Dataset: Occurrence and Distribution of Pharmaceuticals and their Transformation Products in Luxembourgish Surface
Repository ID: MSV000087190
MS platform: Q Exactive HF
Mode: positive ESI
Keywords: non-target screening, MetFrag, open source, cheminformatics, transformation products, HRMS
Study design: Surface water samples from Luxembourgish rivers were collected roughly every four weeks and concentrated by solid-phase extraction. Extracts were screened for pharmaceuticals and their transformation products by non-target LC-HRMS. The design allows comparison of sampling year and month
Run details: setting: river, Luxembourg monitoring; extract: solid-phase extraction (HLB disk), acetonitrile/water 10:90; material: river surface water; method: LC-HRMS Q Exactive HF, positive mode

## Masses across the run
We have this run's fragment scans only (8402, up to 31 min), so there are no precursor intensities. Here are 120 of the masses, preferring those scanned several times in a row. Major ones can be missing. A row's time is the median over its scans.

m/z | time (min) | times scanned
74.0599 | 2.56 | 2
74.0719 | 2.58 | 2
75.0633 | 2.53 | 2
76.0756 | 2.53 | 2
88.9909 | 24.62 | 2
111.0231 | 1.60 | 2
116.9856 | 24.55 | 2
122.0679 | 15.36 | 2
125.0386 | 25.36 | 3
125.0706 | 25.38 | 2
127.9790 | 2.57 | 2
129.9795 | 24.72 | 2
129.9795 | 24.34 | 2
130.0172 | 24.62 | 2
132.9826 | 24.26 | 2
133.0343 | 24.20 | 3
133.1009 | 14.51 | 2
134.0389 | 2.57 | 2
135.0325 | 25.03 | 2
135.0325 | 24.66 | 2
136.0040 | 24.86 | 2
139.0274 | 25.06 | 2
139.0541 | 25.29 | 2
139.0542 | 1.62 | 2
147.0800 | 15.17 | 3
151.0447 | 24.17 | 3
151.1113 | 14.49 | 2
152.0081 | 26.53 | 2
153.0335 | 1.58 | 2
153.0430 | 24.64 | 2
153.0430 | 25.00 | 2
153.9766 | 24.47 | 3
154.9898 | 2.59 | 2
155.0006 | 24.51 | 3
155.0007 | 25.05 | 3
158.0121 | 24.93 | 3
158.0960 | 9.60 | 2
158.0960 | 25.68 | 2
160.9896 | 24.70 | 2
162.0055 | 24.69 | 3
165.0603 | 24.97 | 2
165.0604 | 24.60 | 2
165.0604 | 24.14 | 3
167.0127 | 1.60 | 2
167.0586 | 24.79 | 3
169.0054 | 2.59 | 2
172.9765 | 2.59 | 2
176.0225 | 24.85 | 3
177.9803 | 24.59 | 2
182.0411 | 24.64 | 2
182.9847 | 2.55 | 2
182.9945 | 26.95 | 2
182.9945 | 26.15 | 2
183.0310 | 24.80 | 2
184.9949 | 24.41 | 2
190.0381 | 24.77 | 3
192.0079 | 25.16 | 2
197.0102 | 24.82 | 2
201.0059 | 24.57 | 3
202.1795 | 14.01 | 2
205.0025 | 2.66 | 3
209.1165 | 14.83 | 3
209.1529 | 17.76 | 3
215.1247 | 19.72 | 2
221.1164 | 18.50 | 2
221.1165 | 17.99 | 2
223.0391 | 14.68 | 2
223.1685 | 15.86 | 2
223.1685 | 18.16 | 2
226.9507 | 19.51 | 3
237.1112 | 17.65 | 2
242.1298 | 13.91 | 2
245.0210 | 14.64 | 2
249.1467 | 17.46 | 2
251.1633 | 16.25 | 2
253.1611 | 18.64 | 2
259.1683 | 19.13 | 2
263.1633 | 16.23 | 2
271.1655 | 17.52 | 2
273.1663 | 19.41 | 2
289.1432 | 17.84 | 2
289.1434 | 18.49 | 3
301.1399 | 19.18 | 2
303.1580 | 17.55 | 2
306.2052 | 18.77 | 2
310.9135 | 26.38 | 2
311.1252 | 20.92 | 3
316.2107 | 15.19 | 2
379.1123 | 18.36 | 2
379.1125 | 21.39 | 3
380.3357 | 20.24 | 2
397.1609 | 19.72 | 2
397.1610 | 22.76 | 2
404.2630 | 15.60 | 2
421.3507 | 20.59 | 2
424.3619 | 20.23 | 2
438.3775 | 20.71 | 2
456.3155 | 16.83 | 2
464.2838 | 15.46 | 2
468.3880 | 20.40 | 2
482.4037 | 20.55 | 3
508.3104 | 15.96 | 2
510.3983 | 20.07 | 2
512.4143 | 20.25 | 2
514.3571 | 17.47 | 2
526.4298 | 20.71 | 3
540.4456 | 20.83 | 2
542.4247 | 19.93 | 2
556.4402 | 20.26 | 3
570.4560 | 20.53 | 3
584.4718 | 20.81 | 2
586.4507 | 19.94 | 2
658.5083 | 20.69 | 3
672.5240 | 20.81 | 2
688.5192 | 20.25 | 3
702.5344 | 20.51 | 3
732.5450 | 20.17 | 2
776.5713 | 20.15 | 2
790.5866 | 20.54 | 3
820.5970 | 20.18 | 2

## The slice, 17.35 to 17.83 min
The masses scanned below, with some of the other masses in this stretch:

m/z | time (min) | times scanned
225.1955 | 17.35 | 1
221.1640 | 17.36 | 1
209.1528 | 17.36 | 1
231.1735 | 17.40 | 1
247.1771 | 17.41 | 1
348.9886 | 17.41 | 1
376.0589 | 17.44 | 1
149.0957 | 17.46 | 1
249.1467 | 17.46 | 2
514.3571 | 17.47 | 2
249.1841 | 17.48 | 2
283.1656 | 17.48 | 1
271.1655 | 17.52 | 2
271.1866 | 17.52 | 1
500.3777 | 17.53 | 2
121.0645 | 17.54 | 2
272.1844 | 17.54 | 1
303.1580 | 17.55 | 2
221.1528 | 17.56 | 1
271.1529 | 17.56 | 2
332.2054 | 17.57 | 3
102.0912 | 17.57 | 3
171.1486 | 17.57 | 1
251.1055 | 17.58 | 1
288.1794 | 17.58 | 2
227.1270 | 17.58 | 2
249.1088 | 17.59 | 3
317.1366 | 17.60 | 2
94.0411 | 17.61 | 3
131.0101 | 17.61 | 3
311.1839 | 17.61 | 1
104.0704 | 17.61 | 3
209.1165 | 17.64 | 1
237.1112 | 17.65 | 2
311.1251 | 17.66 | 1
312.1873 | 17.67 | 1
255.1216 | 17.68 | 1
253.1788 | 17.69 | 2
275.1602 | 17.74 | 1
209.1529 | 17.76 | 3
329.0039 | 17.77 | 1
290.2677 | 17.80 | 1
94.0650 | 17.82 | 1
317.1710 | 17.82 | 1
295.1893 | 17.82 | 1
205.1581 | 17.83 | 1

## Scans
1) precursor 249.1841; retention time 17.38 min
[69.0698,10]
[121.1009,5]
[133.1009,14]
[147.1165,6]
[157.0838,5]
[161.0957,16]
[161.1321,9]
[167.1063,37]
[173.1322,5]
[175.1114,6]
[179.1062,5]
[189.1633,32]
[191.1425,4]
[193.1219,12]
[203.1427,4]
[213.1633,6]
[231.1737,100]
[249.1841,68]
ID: C16H25O2+; most likely C16H24O2 as [M+H]+. No structure assigned.
Assigned peaks: 69.0698 C5H9+ (loss of C11H16O2); 121.1009 C9H13+ (loss of C7H12O2); 133.1009 C10H13+ (loss of C6H12O2); 147.1165 C11H15+ (loss of C5H10O2); 161.0957 C11H13O+ (loss of C5H12O); 161.1321 C12H17+ (loss of C4H8O2); 167.1063 C10H15O2+ (loss of C6H10); 173.1322 C13H17+ (loss of C3H8O2); 175.1114 C12H15O+ (loss of C4H10O); 179.1062 C11H15O2+ (loss of C5H10); 189.1633 C14H21+ (loss of C2H4O2); 191.1425 C13H19O+ (loss of C3H6O); 193.1219 C12H17O2+ (loss of C4H8); 203.1427 C14H19O+ (loss of C2H6O); 213.1633 C16H21+ (loss of 2 H2O); 231.1737 C16H23O+ (loss of H2O); 249.1841 precursor

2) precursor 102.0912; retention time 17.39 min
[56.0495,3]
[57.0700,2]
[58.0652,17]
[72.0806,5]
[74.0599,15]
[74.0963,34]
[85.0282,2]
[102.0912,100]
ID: Ion formula C5H12NO+; adduct and structure open.
Assigned peaks: 56.0495 C3H6N+ (loss of C2H6O); 57.0700 C4H9+ (loss of CH3NO); 58.0652 C3H8N+ (loss of C2H4O); 72.0806 C4H10N+ (loss of CH2O); 74.0599 C3H8NO+ (loss of C2H4); 74.0963 C4H12N+ (loss of CO); 102.0912 precursor

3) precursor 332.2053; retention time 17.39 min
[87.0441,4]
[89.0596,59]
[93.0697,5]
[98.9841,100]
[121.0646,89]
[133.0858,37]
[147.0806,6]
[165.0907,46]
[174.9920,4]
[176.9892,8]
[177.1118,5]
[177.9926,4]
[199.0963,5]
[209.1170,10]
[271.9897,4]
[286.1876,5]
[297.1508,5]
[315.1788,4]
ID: C16H30NO6+; most likely C16H26O6 as [M+NH4]+. No structure assigned.
Possible structures for C16H26O6 [M+NH4]+ (probability): 2-[2-[2-[2-(2-phenoxyethoxy)ethoxy]ethoxy]ethoxy]ethanol, OCCOCCOCCOCCOCCOc1ccccc1: 40%; not listed: 60%
Assigned peaks: 87.0441 C4H7O2+; 89.0596 C4H9O2+; 93.0697 C7H9+; 121.0646 C8H9O+; 133.0858 C6H13O3+ (loss of C10H17NO3); 147.0806 C10H11O+; 165.0907 C10H13O2+; 177.1118 C8H17O4+ (loss of C8H13NO2); 199.0963 C10H15O4+ (loss of C6H15NO2); 315.1788 C16H27O6+ (loss of NH3)

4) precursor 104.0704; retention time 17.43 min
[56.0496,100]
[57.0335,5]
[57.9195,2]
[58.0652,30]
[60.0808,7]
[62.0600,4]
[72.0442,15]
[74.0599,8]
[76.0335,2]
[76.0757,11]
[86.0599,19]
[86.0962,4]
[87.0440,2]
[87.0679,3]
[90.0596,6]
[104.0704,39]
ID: Ion formula C4H10NO2+; adduct and structure open.
Assigned peaks: 56.0496 C3H6N+ (loss of CH4O2); 57.0335 C3H5O+ (loss of CH5NO); 58.0652 C3H8N+ (loss of CH2O2); 60.0808 C3H10N+ (loss of CO2); 72.0442 C3H6NO+ (loss of CH4O); 74.0599 C3H8NO+ (loss of CH2O); 76.0757 C3H10NO+ (loss of CO); 86.0599 C4H8NO+ (loss of H2O); 104.0704 precursor

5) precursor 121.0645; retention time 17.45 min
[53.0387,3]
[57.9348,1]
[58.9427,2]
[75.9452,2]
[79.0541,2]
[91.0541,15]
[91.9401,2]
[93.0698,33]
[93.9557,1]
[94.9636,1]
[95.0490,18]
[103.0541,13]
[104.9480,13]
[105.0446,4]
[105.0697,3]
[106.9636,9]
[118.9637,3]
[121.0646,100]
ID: Ion formula C8H9O+; adduct and structure open.
Assigned peaks: 53.0387 C4H5+ (loss of C4H4O); 79.0541 C6H7+ (loss of C2H2O); 91.0541 C7H7+ (loss of CH2O); 93.0698 C7H9+ (loss of CO); 95.0490 C6H7O+ (loss of C2H2); 103.0541 C8H7+ (loss of H2O); 121.0646 precursor

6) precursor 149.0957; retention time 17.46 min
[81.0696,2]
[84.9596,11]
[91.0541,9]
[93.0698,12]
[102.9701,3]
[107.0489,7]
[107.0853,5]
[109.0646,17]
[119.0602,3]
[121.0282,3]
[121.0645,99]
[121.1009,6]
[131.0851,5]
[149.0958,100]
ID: Ion formula C10H13O+; adduct and structure open.
Assigned peaks: 91.0541 C7H7+ (loss of C3H6O); 93.0698 C7H9+ (loss of C3H4O); 107.0489 C7H7O+ (loss of C3H6); 107.0853 C8H11+ (loss of C2H2O); 109.0646 C7H9O+ (loss of C3H4); 121.0645 C8H9O+ (loss of C2H4); 121.1009 C9H13+ (loss of CO); 131.0851 C10H11+ (loss of H2O); 149.0958 precursor

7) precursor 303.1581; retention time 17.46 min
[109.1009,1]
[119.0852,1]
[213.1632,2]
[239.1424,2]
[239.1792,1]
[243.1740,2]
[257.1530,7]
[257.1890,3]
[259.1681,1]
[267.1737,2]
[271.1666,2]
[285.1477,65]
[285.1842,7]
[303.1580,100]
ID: Ion formula C18H23O4+; adduct and structure open.
Assigned peaks: 257.1530 C17H21O2+ (loss of CH2O2); 285.1477 C18H21O3+ (loss of H2O); 303.1580 precursor

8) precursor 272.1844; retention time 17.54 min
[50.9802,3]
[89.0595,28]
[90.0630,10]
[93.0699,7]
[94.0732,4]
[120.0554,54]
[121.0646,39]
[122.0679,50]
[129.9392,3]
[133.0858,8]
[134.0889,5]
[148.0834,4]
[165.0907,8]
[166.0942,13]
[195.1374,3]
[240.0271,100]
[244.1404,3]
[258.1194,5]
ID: By mass alone: 133.0858 C6H13O3+, 120.0554 C6H6N3+, 93.0699 C7H9+, 89.0595 C4H9O2+. Commonly read as 89.0595 (polyethylene glycol unit), though other structures fit.

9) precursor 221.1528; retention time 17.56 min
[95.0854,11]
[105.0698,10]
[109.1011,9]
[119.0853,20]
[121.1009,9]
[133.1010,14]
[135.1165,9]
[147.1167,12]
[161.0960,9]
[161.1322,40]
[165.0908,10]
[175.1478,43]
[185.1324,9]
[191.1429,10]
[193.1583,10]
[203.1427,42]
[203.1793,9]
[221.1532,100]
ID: Ion formula C14H21O2+; adduct and structure open.
Assigned peaks: 95.0854 C7H11+ (loss of C7H10O2); 105.0698 C8H9+ (loss of C6H12O2); 109.1011 C8H13+ (loss of C6H8O2); 119.0853 C9H11+ (loss of C5H10O2); 121.1009 C9H13+ (loss of C5H8O2); 133.1010 C10H13+ (loss of C4H8O2); 135.1165 C10H15+ (loss of C4H6O2); 147.1167 C11H15+ (loss of C3H6O2); 161.0960 C11H13O+ (loss of C3H8O); 161.1322 C12H17+ (loss of C2H4O2); 165.0908 C10H13O2+ (loss of C4H8); 175.1478 C13H19+ (loss of CH2O2); 185.1324 C14H17+ (loss of 2 H2O); 191.1429 C13H19O+ (loss of CH2O); 193.1583 C13H21O+ (loss of CO); 203.1427 C14H19O+ (loss of H2O); 221.1532 precursor

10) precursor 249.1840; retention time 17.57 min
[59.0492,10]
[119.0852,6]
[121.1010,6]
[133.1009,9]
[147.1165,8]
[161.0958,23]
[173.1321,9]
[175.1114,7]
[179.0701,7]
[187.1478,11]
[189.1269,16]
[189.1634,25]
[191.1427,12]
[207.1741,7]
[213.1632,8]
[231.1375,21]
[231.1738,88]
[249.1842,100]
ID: C16H25O2+; most likely C16H24O2 as [M+H]+. No structure assigned.
Assigned peaks: 59.0492 C3H7O+ (loss of C13H18O); 119.0852 C9H11+ (loss of C7H14O2); 121.1010 C9H13+ (loss of C7H12O2); 133.1009 C10H13+ (loss of C6H12O2); 147.1165 C11H15+ (loss of C5H10O2); 161.0958 C11H13O+ (loss of C5H12O); 173.1321 C13H17+ (loss of C3H8O2); 175.1114 C12H15O+ (loss of C4H10O); 187.1478 C14H19+ (loss of C2H6O2); 189.1269 C13H17O+ (loss of C3H8O); 189.1634 C14H21+ (loss of C2H4O2); 191.1427 C13H19O+ (loss of C3H6O); 207.1741 C14H23O+ (loss of C2H2O); 213.1632 C16H21+ (loss of 2 H2O); 231.1738 C16H23O+ (loss of H2O); 249.1842 precursor

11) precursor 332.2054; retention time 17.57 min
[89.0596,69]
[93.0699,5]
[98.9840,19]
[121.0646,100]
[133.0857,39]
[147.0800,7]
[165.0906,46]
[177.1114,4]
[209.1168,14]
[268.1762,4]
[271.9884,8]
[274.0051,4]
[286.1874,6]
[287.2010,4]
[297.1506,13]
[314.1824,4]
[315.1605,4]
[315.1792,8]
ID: Tentatively 2-[2-[2-[2-(2-phenoxyethoxy)ethoxy]ethoxy]ethoxy]ethanol, OCCOCCOCCOCCOCCOc1ccccc1 or a related isomer (C16H26O6, [M+NH4]+).
Possible structures for C16H26O6 [M+NH4]+ (probability): 2-[2-[2-[2-(2-phenoxyethoxy)ethoxy]ethoxy]ethoxy]ethanol, OCCOCCOCCOCCOCCOc1ccccc1: 42%; not listed: 58%
Assigned peaks: 89.0596 C4H9O2+; 93.0699 C7H9+; 121.0646 C8H9O+; 133.0857 C6H13O3+ (loss of C10H17NO3); 147.0800 C10H11O+; 165.0906 C10H13O2+; 177.1114 C8H17O4+ (loss of C8H13NO2); 315.1792 C16H27O6+ (loss of NH3)

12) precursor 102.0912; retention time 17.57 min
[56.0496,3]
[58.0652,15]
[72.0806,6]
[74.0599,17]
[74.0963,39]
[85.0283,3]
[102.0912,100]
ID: Ion formula C5H12NO+; adduct and structure open.
Assigned peaks: 56.0496 C3H6N+ (loss of C2H6O); 58.0652 C3H8N+ (loss of C2H4O); 72.0806 C4H10N+ (loss of CH2O); 74.0599 C3H8NO+ (loss of C2H4); 74.0963 C4H12N+ (loss of CO); 102.0912 precursor

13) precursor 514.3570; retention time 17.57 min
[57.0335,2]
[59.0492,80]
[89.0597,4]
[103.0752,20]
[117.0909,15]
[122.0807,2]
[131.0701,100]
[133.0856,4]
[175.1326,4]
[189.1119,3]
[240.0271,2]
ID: C24H52NO10+; most likely C24H48O10 as [M+NH4]+. No structure assigned.
Possible structures for C24H48O10 [M+NH4]+ (probability): CC(O)COC(C)COC(C)COC(C)COC(C)COC(C)COC(C)COC(C)C(=O)O (in silico): 16%; CC(O)COC(C)COC(C)COC(C)C(=O)OC(C)COC(C)COC(C)COC(C)CO: 8%; CC(O)COC(C)COC(C)COC(C)COC(C)COC(C)COC(C)COCCC(=O)O: 4%; not listed: 72%
Assigned peaks: 59.0492 C3H7O+; 89.0597 C4H9O2+; 103.0752 C5H11O2+; 117.0909 C6H13O2+; 131.0701 C6H11O3+; 175.1326 C9H19O3+

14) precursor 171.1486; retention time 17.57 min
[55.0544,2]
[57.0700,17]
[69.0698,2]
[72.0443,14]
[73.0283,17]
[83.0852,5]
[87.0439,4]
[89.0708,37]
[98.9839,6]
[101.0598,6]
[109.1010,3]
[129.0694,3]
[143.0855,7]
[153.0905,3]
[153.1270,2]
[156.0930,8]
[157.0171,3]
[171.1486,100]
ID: Tentatively 3-Cyclohexyl-1,1-dimethylurea, CN(C)C(=O)NC1CCCCC1 or a related isomer (C9H18N2O, [M+H]+).
Possible structures for C9H18N2O [M+H]+ (probability): 3-Cyclohexyl-1,1-dimethylurea, CN(C)C(=O)NC1CCCCC1: 32%; not listed: 68%
Assigned peaks: 55.0544 C4H7+ (loss of C5H12N2O); 57.0700 C4H9+ (loss of C5H10N2O); 69.0698 C5H9+ (loss of C4H10N2O); 72.0443 C3H6NO+ (loss of C6H13N); 83.0852 C6H11+ (loss of C3H8N2O); 89.0708 C3H9N2O+ (loss of C6H10); 109.1010 C8H13+ (loss of CH6N2O); 171.1486 precursor

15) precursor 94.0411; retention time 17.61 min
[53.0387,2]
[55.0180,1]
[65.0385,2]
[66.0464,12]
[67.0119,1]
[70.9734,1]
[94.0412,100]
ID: Losses from the precursor: CO to 66.0464. By mass alone: 65.0385 C5H5+, 55.0180 C3H3O+, 53.0387 C4H5+.

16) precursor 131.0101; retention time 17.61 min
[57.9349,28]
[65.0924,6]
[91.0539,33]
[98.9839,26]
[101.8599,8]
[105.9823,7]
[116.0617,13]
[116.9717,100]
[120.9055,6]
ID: Likely inorganic or metal-containing ion.

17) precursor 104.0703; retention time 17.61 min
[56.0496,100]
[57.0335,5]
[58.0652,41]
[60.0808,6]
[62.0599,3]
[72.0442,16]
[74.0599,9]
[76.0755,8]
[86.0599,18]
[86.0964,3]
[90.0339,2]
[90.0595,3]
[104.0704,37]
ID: Ion formula C4H10NO2+; adduct and structure open.
Assigned peaks: 56.0496 C3H6N+ (loss of CH4O2); 57.0335 C3H5O+ (loss of CH5NO); 58.0652 C3H8N+ (loss of CH2O2); 60.0808 C3H10N+ (loss of CO2); 72.0442 C3H6NO+ (loss of CH4O); 74.0599 C3H8NO+ (loss of CH2O); 76.0755 C3H10NO+ (loss of CO); 86.0599 C4H8NO+ (loss of H2O); 104.0704 precursor

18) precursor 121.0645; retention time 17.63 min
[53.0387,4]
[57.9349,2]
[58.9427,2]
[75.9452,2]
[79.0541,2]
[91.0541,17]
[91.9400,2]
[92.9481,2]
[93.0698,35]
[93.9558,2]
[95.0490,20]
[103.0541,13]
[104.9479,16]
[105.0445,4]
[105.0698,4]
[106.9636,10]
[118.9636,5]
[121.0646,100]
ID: Ion formula C8H9O+; adduct and structure open.
Assigned peaks: 53.0387 C4H5+ (loss of C4H4O); 79.0541 C6H7+ (loss of C2H2O); 91.0541 C7H7+ (loss of CH2O); 93.0698 C7H9+ (loss of CO); 95.0490 C6H7O+ (loss of C2H2); 103.0541 C8H7+ (loss of H2O); 121.0646 precursor

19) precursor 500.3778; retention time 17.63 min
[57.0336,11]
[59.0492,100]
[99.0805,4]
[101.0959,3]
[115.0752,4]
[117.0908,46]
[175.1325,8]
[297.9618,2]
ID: Likely PPG (8), CC(O)COC(C)COC(C)COC(C)COC(C)COC(C)COC(C)COC(C)CO (C24H50O9, [M+NH4]+). Likely class: Organooxygen compounds.
Possible structures for C24H50O9 [M+NH4]+ (probability): PPG (8), CC(O)COC(C)COC(C)COC(C)COC(C)COC(C)COC(C)COC(C)CO: 72%; CC(O)COC(C)COC(C)COC(C)COCC(C)OCC(C)OCC(C)OCC(C)O: 6%; not listed: 22%
Assigned peaks: 57.0336 C3H5O+; 59.0492 C3H7O+; 115.0752 C6H11O2+; 117.0908 C6H13O2+; 175.1325 C9H19O3+

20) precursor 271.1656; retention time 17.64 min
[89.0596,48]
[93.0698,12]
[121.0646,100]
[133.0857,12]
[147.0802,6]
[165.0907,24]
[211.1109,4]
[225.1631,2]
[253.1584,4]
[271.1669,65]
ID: Best ion formula, uncertain: C16H24NaO2+. Another ion of the same compound would help confirm this.
Assigned peaks: 93.0698 C7H9+ (loss of C9H15NaO2); 121.0646 C8H9O+ (loss of C8H15NaO); 147.0802 C10H11O+ (loss of C6H13NaO); 165.0907 C10H13O2+ (loss of C6H11Na); 271.1669 precursor

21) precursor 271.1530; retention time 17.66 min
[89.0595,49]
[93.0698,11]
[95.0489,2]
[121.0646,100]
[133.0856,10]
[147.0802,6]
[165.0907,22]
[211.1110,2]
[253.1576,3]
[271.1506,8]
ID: Likely 2-[2-[2-(2-phenoxyethoxy)ethoxy]ethoxy]ethanol, OCCOCCOCCOCCOc1ccccc1 (C14H22O5, [M+H]+). Likely class: Phenol ethers.
Possible structures for C14H22O5 [M+H]+ (probability): 2-[2-[2-(2-phenoxyethoxy)ethoxy]ethoxy]ethanol, OCCOCCOCCOCCOc1ccccc1: 77%; not listed: 23%
Assigned peaks: 89.0595 C4H9O2+ from *CCOCCO; 93.0698 C7H9+ (loss of C7H14O5); 121.0646 C8H9O+ from *CCOc1ccccc1; 133.0856 C6H13O3+ from *CCOCCOCCO; 147.0802 C10H11O+; 165.0907 C10H13O2+ from *CCOCCOc1ccccc1; 271.1506 precursor

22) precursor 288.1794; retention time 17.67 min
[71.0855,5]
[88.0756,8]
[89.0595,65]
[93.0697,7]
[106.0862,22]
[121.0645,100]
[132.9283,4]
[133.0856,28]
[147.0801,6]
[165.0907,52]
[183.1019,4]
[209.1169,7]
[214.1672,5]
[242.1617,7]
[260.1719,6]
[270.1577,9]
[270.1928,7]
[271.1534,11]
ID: Ion formula C14H26NO5+; adduct and structure open. Likely class: Phenol ethers.
Assigned peaks: 71.0855 C5H11+; 89.0595 C4H9O2+ (loss of C10H17NO3); 93.0697 C7H9+ (loss of C7H17NO5); 121.0645 C8H9O+; 133.0856 C6H13O3+ (loss of C8H13NO2); 147.0801 C10H11O+; 183.1019 C10H15O3+ (loss of C4H11NO2); 209.1169 C12H17O3+; 271.1534 C14H23O5+ (loss of NH3)

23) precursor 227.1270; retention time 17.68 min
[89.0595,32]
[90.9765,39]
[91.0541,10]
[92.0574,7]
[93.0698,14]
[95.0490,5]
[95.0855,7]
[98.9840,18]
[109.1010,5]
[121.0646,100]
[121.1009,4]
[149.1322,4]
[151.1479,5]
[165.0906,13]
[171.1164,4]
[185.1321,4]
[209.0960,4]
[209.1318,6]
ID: [M+H]+ of C12H18O4; best candidate, uncertain: 2-[2-(2-phenoxyethoxy)ethoxy]ethanol, OCCOCCOCCOc1ccccc1.
Possible structures for C12H18O4 [M+H]+ (probability): 2-[2-(2-phenoxyethoxy)ethoxy]ethanol, OCCOCCOCCOc1ccccc1: 62%; not listed: 38%
Assigned peaks: 89.0595 C4H9O2+ (loss of C8H10O2); 91.0541 C7H7+ (loss of C5H12O4); 93.0698 C7H9+ (loss of C5H10O4); 95.0490 C6H7O+ (loss of C6H12O3); 95.0855 C7H11+ (loss of C5H8O4); 109.1010 C8H13+ (loss of C4H6O4); 121.0646 C8H9O+ (loss of C4H10O3); 121.1009 C9H13+ (loss of C3H6O4); 149.1322 C11H17+ (loss of CH2O4); 165.0906 C10H13O2+ (loss of C2H6O2)

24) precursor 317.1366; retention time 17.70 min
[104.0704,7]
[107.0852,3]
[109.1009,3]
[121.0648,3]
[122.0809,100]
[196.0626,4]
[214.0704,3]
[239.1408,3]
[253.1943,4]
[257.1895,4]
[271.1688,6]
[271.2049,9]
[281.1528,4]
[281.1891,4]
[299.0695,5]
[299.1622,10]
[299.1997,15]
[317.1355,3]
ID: By mass alone: 122.0809 C4H12NO3+, 104.0704 C4H10NO2+.

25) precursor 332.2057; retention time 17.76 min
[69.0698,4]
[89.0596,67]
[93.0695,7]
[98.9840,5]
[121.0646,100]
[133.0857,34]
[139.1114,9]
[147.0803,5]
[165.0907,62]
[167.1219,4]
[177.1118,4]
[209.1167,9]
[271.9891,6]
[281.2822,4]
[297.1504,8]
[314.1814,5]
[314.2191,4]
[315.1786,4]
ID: Likely 2-[2-[2-[2-(2-phenoxyethoxy)ethoxy]ethoxy]ethoxy]ethanol, OCCOCCOCCOCCOCCOc1ccccc1 (C16H26O6, [M+NH4]+).
Possible structures for C16H26O6 [M+NH4]+ (probability): 2-[2-[2-[2-(2-phenoxyethoxy)ethoxy]ethoxy]ethoxy]ethanol, OCCOCCOCCOCCOCCOc1ccccc1: 74%; not listed: 26%
Assigned peaks: 69.0698 C5H9+; 89.0596 C4H9O2+ from *CCOCCO; 93.0695 C7H9+; 121.0646 C8H9O+ from *CCOc1ccccc1; 133.0857 C6H13O3+ from *CCOCCOCCO; 139.1114 C9H15O+ (loss of C7H15NO5); 147.0803 C10H11O+; 165.0907 C10H13O2+ from *CCOCCOc1ccccc1; 177.1118 C8H17O4+ from *CCOCCOCCOCCO; 315.1786 C16H27O6+ (loss of NH3)

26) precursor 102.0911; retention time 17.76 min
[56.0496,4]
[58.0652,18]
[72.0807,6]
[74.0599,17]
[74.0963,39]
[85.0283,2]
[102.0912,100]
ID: Ion formula C5H12NO+; adduct and structure open.
Assigned peaks: 56.0496 C3H6N+ (loss of C2H6O); 58.0652 C3H8N+ (loss of C2H4O); 72.0807 C4H10N+ (loss of CH2O); 74.0599 C3H8NO+ (loss of C2H4); 74.0963 C4H12N+ (loss of CO); 102.0912 precursor

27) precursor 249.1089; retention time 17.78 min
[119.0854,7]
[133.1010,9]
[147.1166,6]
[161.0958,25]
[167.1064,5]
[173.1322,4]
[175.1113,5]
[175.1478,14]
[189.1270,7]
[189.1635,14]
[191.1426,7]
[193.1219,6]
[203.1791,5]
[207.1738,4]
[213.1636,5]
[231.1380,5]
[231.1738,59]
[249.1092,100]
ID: Best ion formula, uncertain: C12H18NaO4+. Another ion of the same compound would help confirm this.

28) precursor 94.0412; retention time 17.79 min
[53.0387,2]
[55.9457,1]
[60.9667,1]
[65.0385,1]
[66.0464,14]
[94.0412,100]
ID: Losses from the precursor: CO to 66.0464. By mass alone: 65.0385 C5H5+, 53.0387 C4H5+.

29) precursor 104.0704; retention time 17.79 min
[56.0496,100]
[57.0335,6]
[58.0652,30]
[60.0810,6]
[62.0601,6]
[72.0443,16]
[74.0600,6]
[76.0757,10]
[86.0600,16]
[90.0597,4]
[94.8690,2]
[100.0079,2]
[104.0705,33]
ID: Ion formula C4H10NO2+; adduct and structure open.
Assigned peaks: 56.0496 C3H6N+ (loss of CH4O2); 57.0335 C3H5O+ (loss of CH5NO); 58.0652 C3H8N+ (loss of CH2O2); 60.0810 C3H10N+ (loss of CO2); 62.0601 C2H8NO+ (loss of C2H2O); 72.0443 C3H6NO+ (loss of CH4O); 74.0600 C3H8NO+ (loss of CH2O); 76.0757 C3H10NO+ (loss of CO); 86.0600 C4H8NO+ (loss of H2O); 104.0705 precursor

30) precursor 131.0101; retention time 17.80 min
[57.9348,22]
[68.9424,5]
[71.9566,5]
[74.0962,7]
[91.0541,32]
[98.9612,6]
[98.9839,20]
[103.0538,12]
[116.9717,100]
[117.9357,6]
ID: Likely inorganic or metal-containing ion.

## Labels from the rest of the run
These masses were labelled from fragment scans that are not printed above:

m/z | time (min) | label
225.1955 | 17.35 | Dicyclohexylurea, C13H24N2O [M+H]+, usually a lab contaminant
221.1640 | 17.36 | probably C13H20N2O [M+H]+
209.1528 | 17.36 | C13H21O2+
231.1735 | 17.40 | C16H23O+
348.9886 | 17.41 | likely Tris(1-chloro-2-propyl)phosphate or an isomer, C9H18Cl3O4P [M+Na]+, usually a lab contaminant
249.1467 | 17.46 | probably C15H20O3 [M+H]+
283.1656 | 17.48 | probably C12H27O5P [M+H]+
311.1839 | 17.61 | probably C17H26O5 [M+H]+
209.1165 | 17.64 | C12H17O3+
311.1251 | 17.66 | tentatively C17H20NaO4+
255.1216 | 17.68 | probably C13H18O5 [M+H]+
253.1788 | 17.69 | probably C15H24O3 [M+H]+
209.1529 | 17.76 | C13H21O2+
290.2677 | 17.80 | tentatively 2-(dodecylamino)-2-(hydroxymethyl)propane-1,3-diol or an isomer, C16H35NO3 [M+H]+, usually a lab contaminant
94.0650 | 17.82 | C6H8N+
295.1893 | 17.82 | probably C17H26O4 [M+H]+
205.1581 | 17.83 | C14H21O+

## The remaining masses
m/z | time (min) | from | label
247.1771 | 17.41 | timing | probably [M+Na]+ of the molecule that gives 225.1955 (Dicyclohexylurea), usually a lab contaminant
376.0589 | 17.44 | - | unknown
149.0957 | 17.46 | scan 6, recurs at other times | C10H13O+ (perhaps background, or a peak's tail)
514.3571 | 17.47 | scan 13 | probably C24H48O10 [M+NH4]+
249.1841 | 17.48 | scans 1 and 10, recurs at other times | probably C16H24O2 [M+H]+ (perhaps background, or a peak's tail)
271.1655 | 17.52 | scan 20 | tentatively C16H24NaO2+
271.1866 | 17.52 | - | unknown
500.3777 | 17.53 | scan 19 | likely PPG (8), C24H50O9 [M+NH4]+, usually a lab contaminant
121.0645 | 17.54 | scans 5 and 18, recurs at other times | C8H9O+ (perhaps background, or a peak's tail)
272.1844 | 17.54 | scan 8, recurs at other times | unknown (perhaps background, or a peak's tail)
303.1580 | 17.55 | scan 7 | C18H23O4+
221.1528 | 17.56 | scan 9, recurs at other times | C14H21O2+ (perhaps background, or a peak's tail)
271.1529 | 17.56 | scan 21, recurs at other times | likely 2-[2-[2-(2-phenoxyethoxy)ethoxy]ethoxy]ethanol, C14H22O5 [M+H]+, usually a lab contaminant (perhaps background, or a peak's tail)
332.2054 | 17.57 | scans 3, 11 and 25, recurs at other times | likely 2-[2-[2-[2-(2-phenoxyethoxy)ethoxy]ethoxy]ethoxy]ethanol, C16H26O6 [M+NH4]+, usually a lab contaminant (perhaps background, or a peak's tail)
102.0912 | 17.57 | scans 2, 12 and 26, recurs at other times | C5H12NO+ (perhaps background, or a peak's tail)
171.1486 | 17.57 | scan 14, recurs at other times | tentatively 3-Cyclohexyl-1,1-dimethylurea or an isomer, C9H18N2O [M+H]+ (perhaps background, or a peak's tail)
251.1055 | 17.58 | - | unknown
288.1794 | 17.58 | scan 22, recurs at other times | C14H26NO5+ (perhaps background, or a peak's tail)
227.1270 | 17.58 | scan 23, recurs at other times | tentatively 2-[2-(2-phenoxyethoxy)ethoxy]ethanol, C12H18O4 [M+H]+, usually a lab contaminant (perhaps background, or a peak's tail)
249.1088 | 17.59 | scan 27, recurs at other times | tentatively C12H18NaO4+ (perhaps background, or a peak's tail)
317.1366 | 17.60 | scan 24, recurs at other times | unknown (perhaps background, or a peak's tail)
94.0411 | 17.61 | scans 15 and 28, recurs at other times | unknown (perhaps background, or a peak's tail)
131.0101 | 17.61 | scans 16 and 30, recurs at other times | probably an inorganic or metal-containing ion (perhaps background, or a peak's tail)
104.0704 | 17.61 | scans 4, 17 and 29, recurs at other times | C4H10NO2+ (perhaps background, or a peak's tail)
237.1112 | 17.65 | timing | probably [M+H-H2O]+ of the molecule that gives 255.1216 (C13H18O5)
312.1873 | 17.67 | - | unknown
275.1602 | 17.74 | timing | probably [M+Na]+ of the molecule that gives 253.1788 (C15H24O3)
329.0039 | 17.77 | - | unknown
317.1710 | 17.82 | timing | probably [M+Na]+ of the molecule that gives 295.1893 (C17H26O4)

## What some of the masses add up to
- At 17.35 min, 2 masses probably come from one molecule, Dicyclohexylurea (C13H24N2O), usually a lab contaminant: 225.1955 [M+H]+ and 247.1771 [M+Na]+.
- At 17.68 min, 2 masses probably come from one molecule, C13H18O5: 255.1216 [M+H]+ and 237.1112 [M+H-H2O]+.
- At 17.69 min, 2 masses probably come from one molecule, C15H24O3: 253.1788 [M+H]+ and 275.1602 [M+Na]+.
- At 17.82 min, 2 masses probably come from one molecule, C17H26O4: 295.1893 [M+H]+ and 317.1710 [M+Na]+.